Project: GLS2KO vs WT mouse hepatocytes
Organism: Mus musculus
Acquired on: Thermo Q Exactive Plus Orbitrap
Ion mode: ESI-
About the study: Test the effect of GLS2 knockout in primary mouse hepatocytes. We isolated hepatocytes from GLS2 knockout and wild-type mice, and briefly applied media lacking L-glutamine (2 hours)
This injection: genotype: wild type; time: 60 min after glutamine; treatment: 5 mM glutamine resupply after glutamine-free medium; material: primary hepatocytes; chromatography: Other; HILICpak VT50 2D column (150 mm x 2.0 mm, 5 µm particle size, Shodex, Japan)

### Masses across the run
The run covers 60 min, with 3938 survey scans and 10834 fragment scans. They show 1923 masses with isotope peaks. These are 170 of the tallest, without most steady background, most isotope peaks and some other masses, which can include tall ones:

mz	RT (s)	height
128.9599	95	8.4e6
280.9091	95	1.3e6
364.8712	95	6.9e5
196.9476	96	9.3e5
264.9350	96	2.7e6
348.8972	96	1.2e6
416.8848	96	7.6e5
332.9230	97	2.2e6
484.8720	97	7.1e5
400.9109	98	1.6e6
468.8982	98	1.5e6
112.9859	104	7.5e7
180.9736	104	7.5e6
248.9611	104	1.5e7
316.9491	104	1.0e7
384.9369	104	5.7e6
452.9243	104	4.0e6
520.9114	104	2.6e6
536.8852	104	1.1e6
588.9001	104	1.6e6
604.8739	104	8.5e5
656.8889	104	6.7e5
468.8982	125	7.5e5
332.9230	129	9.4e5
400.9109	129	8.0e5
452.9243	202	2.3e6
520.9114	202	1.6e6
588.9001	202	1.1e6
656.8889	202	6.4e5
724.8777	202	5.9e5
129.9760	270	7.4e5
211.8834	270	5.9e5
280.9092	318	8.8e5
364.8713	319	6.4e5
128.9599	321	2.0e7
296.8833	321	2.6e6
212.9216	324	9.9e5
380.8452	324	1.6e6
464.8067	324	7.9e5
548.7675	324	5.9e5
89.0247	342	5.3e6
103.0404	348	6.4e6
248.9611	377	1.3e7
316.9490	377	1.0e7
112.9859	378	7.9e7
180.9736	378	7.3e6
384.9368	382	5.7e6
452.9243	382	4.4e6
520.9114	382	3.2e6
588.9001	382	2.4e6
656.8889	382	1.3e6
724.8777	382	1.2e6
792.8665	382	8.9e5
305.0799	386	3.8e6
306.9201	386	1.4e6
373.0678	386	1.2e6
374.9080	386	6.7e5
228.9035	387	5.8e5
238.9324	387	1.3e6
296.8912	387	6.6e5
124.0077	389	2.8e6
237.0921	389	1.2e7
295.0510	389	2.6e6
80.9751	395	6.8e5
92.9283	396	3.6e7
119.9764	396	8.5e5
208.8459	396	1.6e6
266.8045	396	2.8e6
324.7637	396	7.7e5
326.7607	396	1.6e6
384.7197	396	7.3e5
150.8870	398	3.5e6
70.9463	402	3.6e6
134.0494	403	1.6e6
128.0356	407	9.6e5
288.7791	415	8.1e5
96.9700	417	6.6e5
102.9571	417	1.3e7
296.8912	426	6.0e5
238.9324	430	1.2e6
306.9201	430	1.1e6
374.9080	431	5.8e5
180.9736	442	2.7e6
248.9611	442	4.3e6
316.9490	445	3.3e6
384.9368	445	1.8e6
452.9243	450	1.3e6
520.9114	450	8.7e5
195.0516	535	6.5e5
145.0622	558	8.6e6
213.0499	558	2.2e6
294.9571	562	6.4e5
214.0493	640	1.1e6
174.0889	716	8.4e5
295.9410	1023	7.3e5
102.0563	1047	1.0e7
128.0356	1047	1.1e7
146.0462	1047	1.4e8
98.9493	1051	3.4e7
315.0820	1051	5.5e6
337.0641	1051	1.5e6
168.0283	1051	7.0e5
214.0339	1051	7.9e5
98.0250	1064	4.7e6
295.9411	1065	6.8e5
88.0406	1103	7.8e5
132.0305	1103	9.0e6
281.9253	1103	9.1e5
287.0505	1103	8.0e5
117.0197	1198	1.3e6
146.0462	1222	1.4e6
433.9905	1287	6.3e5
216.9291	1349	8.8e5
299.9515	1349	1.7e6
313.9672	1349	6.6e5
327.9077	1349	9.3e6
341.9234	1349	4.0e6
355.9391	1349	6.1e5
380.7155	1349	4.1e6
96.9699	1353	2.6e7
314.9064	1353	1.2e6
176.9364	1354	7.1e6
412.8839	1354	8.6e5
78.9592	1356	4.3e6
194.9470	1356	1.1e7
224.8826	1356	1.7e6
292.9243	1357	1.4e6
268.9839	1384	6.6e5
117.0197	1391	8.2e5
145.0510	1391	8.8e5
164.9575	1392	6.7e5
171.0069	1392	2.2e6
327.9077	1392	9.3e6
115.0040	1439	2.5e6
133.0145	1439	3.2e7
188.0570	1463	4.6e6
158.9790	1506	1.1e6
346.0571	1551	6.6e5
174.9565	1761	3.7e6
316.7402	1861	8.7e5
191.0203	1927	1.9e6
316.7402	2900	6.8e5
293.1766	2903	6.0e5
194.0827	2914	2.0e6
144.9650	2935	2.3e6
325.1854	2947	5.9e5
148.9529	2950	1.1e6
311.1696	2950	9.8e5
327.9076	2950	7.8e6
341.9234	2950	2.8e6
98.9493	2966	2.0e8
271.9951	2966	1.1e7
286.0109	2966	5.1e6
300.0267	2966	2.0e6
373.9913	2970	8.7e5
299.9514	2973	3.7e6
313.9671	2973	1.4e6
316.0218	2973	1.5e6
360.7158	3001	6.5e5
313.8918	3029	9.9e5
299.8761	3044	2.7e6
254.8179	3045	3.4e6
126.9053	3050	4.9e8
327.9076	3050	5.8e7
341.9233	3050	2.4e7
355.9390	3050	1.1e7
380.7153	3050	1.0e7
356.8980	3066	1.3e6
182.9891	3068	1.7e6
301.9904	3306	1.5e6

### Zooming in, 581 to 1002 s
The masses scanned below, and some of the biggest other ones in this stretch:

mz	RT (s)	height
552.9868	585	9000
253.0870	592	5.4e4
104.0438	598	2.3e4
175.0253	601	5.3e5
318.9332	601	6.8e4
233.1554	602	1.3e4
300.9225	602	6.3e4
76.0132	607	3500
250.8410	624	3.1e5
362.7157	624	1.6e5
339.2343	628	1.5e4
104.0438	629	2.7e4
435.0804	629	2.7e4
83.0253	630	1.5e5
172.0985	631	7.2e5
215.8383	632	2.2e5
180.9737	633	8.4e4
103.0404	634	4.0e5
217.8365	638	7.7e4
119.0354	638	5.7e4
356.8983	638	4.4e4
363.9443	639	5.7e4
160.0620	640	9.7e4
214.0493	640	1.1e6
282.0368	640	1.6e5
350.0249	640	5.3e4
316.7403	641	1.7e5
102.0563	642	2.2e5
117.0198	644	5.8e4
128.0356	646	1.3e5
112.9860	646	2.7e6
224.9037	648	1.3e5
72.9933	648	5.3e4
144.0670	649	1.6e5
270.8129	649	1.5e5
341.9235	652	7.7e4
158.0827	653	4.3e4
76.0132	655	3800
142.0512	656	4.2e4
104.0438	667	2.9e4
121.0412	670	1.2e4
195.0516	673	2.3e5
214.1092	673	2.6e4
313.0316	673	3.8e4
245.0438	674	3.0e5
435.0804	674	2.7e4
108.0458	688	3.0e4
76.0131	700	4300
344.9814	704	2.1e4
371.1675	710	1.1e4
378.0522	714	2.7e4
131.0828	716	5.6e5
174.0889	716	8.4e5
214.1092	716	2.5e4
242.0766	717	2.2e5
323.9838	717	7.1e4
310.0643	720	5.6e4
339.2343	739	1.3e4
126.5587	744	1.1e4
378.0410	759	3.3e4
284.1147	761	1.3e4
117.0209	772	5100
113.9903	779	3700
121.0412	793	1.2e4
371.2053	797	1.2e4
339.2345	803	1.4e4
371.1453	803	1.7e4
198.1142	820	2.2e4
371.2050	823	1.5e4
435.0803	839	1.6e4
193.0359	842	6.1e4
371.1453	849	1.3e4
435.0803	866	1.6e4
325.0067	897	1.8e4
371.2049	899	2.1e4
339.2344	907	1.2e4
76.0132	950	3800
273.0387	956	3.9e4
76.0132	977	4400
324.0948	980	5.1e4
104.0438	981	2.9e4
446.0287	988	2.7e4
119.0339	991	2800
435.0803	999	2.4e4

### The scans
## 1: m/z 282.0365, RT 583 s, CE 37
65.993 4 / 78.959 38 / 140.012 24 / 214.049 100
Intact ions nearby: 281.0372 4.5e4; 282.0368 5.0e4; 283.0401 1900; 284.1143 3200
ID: Tentatively glycerol-3-phosphoethanolamine, NCCOP(=O)(O)OCC(O)CO (C5H14NO6P, [M-H+HCOONa]-). Another ion of the same compound would help confirm this.

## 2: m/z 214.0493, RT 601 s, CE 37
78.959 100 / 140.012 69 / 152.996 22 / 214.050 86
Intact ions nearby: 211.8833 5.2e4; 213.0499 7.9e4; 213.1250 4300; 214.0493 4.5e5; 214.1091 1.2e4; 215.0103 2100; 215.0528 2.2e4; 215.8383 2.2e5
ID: This mass peaks at the same time as that of scan 1, and together they fit one molecule, C5H14NO6P, as [M-H+HCOONa]- there and [M-H]- here. So this ion is probably C5H13NO6P-.

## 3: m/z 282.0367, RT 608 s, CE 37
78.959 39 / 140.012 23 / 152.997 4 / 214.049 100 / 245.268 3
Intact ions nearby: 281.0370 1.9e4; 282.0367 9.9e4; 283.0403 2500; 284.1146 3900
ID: Tentatively glycerol-3-phosphoethanolamine, NCCOP(=O)(O)OCC(O)CO (C5H14NO6P, [M-H+HCOONa]-). Another ion of the same compound would help confirm this.

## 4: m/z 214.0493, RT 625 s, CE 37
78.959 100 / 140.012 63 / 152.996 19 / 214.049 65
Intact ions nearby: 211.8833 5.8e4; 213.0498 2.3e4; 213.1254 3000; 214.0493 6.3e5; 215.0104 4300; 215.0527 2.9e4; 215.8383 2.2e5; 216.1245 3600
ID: This mass peaks at the same time as that of scan 1, and together they fit one molecule, C5H14NO6P, as [M-H+HCOONa]- there and [M-H]- here. The ion is then C5H13NO6P-.

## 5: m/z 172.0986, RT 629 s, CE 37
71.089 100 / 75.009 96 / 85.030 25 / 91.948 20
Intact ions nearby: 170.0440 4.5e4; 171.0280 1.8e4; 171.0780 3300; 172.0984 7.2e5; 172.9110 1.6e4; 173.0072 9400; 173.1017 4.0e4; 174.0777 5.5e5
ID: Assigned product ions: 85.030 C4H5O2-, 75.009 C2H3O3-. Likely formula C8H15NO3 ([M-H]-, ion C8H14NO3-).

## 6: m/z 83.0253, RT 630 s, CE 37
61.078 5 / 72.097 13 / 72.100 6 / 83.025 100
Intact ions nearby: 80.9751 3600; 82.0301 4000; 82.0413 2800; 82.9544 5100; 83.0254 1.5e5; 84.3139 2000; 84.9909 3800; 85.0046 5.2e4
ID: Ion formula C3H3N2O-; adduct and structure open.

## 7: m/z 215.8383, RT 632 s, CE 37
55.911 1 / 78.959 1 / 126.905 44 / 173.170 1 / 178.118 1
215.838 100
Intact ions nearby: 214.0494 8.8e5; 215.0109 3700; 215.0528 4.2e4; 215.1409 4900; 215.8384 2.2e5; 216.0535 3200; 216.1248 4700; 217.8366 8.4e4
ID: Likely inorganic or metal-containing ion.

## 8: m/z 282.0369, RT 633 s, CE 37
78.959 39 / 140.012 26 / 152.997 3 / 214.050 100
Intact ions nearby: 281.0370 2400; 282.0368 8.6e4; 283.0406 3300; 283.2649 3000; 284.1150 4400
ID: [M-H+HCOONa]- of C5H14NO6P, probably glycerol-3-phosphoethanolamine, NCCOP(=O)(O)OCC(O)CO. Class: Glycerophospholipids. Another ion of the same compound would help confirm this.

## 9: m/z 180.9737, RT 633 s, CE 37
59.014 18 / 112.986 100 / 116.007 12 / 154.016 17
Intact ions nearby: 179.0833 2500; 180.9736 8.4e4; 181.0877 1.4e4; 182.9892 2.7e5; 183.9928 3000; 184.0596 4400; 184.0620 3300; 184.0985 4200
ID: Likely salt cluster ion: C3HO4F3Na-.

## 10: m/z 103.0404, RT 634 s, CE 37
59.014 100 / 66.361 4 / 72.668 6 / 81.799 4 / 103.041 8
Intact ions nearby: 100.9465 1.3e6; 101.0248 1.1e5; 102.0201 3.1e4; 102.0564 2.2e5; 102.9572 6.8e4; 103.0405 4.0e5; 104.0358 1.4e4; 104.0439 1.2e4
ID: Ion formula C4H7O3-; adduct and structure open. This scan alone may not settle the call.

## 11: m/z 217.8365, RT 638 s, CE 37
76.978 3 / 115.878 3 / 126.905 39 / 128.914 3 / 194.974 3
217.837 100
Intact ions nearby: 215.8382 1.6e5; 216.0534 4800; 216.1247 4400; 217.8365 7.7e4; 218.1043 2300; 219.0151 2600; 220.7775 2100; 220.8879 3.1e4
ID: Likely inorganic or metal-containing ion.

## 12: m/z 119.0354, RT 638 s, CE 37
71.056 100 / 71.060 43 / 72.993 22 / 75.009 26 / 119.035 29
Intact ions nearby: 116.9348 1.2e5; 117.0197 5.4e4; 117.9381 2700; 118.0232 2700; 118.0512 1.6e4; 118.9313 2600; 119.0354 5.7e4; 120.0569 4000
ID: Mass differences fit C2H6O to 72.993. Ion formula C4H7O4-; adduct and structure open. Some main peaks are unassigned, so the spectrum may be mixed.

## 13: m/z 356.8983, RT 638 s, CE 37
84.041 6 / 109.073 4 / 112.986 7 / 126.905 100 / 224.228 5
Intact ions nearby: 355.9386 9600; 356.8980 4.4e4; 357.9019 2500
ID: Likely inorganic or metal-containing ion.

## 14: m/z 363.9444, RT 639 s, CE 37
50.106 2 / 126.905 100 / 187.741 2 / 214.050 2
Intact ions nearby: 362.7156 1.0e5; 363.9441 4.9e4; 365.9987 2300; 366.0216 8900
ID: Likely inorganic or metal-containing ion. This scan alone may not settle the call.

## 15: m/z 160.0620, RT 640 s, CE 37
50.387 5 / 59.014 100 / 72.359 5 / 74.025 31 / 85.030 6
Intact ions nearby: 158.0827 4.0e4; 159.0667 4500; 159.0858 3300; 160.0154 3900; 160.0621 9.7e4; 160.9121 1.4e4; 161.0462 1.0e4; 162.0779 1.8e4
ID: Ion formula C6H10NO4-; adduct and structure open.

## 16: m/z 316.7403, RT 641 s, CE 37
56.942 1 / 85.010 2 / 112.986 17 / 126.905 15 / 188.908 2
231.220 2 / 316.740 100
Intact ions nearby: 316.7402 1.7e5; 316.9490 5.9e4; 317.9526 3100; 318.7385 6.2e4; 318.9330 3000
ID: Likely inorganic or metal-containing ion.

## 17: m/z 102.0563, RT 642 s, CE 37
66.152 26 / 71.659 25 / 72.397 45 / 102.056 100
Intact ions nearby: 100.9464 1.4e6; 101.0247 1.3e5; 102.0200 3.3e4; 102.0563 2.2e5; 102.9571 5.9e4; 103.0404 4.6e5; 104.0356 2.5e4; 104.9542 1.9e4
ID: Tentative composition C4H8NO2-. May be an in-source fragment.

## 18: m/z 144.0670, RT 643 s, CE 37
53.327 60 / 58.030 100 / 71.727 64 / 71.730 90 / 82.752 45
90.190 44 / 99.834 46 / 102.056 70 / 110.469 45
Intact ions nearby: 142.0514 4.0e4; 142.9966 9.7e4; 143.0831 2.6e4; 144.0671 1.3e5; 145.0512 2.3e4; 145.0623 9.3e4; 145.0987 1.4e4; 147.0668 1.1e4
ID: Mass differences fit C2H2O to 102.056. Tentatively 4-acetamidobutanoate, CC(=O)NCCCC(=O)O (C6H11NO3, [M-H]-). Some main peaks are unassigned, so the spectrum may be mixed.

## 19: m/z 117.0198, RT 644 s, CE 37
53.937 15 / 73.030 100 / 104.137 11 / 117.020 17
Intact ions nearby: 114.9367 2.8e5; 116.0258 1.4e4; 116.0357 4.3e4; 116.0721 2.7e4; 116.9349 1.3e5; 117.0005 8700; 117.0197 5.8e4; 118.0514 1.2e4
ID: Ion formula C4H5O4-; adduct and structure open.

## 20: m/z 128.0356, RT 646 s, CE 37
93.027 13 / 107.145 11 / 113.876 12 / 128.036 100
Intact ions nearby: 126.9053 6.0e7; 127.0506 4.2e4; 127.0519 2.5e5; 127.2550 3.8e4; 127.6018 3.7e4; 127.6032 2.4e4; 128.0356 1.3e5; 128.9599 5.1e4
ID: Ion formula C5H6NO3-; adduct and structure open.

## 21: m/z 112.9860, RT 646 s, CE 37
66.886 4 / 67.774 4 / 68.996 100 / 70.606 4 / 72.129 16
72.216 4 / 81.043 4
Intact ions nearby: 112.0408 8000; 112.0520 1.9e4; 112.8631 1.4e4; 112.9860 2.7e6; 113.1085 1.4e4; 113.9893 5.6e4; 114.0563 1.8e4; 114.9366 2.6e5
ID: Mass differences fit CO2 to 68.996. Tentatively Trifluoroacetic acid, O=C(O)C(F)(F)F (C2HF3O2, [M-H]-). Class: Carboxylic acids and derivatives.
Ranked candidates for C2HF3O2 [M-H]-: Trifluoroacetic acid, O=C(O)C(F)(F)F, p=0.60; 2,2-difluoro-2-hydroxyacetyl fluoride, O=C(F)C(O)(F)F, p=0.12; 3,3,4-trifluorodioxetane, FC1OOC1(F)F, p=0.04; not listed, p=0.24

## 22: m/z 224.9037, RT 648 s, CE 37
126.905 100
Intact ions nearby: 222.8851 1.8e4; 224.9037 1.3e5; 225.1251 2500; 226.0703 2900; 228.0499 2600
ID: Likely inorganic or metal-containing ion.

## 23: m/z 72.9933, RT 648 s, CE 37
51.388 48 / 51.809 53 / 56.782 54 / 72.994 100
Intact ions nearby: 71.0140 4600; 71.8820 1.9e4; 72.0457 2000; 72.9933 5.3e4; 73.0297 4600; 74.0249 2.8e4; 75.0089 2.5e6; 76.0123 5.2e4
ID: Ion formula C2HO3-; adduct and structure open. May be an in-source fragment.

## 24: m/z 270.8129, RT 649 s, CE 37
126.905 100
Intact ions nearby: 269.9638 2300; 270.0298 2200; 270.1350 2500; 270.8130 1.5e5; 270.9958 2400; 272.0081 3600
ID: Likely inorganic or metal-containing ion.

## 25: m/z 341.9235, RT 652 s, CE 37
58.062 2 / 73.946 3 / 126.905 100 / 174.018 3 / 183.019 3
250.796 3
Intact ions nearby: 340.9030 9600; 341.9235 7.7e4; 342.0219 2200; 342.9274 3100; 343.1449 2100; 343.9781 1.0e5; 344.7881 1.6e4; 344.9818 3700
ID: Likely inorganic or metal-containing ion.

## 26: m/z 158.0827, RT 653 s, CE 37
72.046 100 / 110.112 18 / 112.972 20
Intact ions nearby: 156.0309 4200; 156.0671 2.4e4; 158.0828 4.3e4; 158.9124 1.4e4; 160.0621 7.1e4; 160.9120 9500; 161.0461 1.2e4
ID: Likely formula C7H13NO3 ([M-H]-, ion C7H12NO3-).

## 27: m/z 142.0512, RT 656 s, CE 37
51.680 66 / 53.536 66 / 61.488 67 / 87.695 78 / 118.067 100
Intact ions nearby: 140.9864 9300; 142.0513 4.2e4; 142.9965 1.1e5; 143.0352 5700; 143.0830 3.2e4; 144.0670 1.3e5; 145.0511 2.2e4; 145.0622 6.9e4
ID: Tentative composition C6H8NO3-. Another ion of the same compound would help confirm this. Some main peaks are unassigned, so the spectrum may be mixed.

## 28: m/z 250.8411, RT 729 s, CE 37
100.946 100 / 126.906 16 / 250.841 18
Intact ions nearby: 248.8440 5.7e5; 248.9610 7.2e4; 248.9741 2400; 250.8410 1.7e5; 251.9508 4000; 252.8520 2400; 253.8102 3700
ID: Likely inorganic or metal-containing ion.

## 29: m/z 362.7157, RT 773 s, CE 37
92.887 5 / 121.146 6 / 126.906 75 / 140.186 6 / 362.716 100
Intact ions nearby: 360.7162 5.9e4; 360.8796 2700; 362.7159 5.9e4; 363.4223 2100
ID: Likely inorganic or metal-containing ion.

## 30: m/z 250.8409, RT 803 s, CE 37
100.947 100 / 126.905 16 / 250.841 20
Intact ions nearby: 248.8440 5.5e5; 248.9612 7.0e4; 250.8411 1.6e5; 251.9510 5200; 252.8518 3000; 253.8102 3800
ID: Likely inorganic or metal-containing ion.

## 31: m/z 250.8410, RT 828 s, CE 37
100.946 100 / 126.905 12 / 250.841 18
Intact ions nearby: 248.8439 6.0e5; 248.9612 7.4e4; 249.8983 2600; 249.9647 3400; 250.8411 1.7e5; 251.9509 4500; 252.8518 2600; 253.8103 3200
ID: Likely inorganic or metal-containing ion.

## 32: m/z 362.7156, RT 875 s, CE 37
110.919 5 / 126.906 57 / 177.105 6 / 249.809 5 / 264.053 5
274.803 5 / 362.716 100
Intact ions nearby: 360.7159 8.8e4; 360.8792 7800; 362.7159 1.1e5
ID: Likely inorganic or metal-containing ion.

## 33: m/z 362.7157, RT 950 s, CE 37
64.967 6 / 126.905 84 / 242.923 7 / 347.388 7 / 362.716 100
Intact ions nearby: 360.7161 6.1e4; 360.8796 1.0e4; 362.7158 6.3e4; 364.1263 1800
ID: Likely inorganic or metal-containing ion.

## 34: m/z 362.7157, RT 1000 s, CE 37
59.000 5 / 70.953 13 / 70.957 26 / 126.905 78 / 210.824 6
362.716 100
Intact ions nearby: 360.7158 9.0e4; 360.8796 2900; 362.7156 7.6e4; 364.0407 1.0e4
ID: Likely inorganic or metal-containing ion.

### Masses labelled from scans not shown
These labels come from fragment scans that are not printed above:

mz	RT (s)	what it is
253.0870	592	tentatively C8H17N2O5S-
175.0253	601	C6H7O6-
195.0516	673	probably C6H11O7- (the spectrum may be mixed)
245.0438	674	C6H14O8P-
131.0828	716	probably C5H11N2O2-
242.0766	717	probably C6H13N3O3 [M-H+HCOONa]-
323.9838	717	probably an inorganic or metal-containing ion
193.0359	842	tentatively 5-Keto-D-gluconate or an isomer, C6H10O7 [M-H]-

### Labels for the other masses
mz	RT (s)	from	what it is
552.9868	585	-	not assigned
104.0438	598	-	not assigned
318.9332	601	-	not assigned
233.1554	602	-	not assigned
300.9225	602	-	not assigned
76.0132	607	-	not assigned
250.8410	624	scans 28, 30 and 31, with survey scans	probably an isotope peak of 248.8440
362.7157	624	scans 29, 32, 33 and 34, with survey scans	probably an isotope peak of 360.7160
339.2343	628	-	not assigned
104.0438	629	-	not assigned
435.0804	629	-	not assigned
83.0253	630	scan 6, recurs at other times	probably C3H3N2O- (perhaps background, or a peak's tail)
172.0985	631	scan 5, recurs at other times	probably C8H15NO3 [M-H]- (perhaps background, or a peak's tail)
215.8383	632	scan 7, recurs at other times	probably an inorganic or metal-containing ion (perhaps background, or a peak's tail)
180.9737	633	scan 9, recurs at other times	probably a salt cluster ion (perhaps background, or a peak's tail)
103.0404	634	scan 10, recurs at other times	probably C4H7O3- (perhaps background, or a peak's tail)
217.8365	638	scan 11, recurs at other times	probably an inorganic or metal-containing ion (perhaps background, or a peak's tail)
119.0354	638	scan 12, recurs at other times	probably C4H7O4- (the spectrum may be mixed) (perhaps background, or a peak's tail)
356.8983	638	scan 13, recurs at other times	probably an inorganic or metal-containing ion (perhaps background, or a peak's tail)
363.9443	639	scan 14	probably an inorganic or metal-containing ion
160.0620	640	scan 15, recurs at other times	C6H10NO4- (perhaps background, or a peak's tail)
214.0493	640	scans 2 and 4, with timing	probably [M-H]- of the molecule that gives 282.0368 (likely glycerol-3-phosphoethanolamine)
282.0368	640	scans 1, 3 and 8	likely glycerol-3-phosphoethanolamine, C5H14NO6P [M-H+HCOONa]-
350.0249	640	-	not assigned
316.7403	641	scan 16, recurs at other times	probably an inorganic or metal-containing ion (perhaps background, or a peak's tail)
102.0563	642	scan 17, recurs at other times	tentatively C4H8NO2- (perhaps background, or a peak's tail)
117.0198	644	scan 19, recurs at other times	C4H5O4- (perhaps background, or a peak's tail)
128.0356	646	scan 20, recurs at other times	probably C5H6NO3- (perhaps background, or a peak's tail)
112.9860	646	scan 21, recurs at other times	tentatively Trifluoroacetic acid, C2HF3O2 [M-H]-, usually a lab contaminant (perhaps background, or a peak's tail)
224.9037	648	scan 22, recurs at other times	probably an inorganic or metal-containing ion (perhaps background, or a peak's tail)
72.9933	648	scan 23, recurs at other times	probably C2HO3- (perhaps background, or a peak's tail)
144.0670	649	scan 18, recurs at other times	tentatively 4-acetamidobutanoate, C6H11NO3 [M-H]- (the spectrum may be mixed) (perhaps background, or a peak's tail)
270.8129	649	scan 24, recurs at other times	probably an inorganic or metal-containing ion (perhaps background, or a peak's tail)
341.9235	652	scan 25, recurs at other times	probably an inorganic or metal-containing ion (perhaps background, or a peak's tail)
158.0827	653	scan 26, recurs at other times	probably C7H13NO3 [M-H]- (perhaps background, or a peak's tail)
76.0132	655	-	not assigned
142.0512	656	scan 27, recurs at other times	tentatively C6H8NO3- (the spectrum may be mixed) (perhaps background, or a peak's tail)
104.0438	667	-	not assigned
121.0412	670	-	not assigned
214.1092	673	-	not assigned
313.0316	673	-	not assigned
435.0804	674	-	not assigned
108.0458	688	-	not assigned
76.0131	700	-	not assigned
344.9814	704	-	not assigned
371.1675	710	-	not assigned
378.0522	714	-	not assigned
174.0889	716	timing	probably [M-H]- of the molecule that gives 242.0766 (C6H13N3O3)
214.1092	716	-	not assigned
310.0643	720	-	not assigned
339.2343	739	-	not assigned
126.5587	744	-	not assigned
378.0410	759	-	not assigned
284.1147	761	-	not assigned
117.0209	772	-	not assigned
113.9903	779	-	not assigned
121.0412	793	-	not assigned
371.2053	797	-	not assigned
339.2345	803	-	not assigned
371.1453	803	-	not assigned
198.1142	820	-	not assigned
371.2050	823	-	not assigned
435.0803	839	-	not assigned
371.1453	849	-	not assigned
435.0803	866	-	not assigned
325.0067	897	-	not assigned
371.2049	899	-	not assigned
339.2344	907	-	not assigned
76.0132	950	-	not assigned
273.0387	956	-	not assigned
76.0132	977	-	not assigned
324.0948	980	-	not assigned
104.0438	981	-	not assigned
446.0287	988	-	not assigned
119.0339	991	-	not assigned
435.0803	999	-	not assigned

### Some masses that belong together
- At 640 s, 2 masses probably come from one molecule, likely glycerol-3-phosphoethanolamine (C5H14NO6P): 282.0368 [M-H+HCOONa]- and 214.0493 [M-H]-.
- At 717 s, 2 masses probably come from one molecule, C6H13N3O3: 242.0766 [M-H+HCOONa]- and 174.0889 [M-H]-.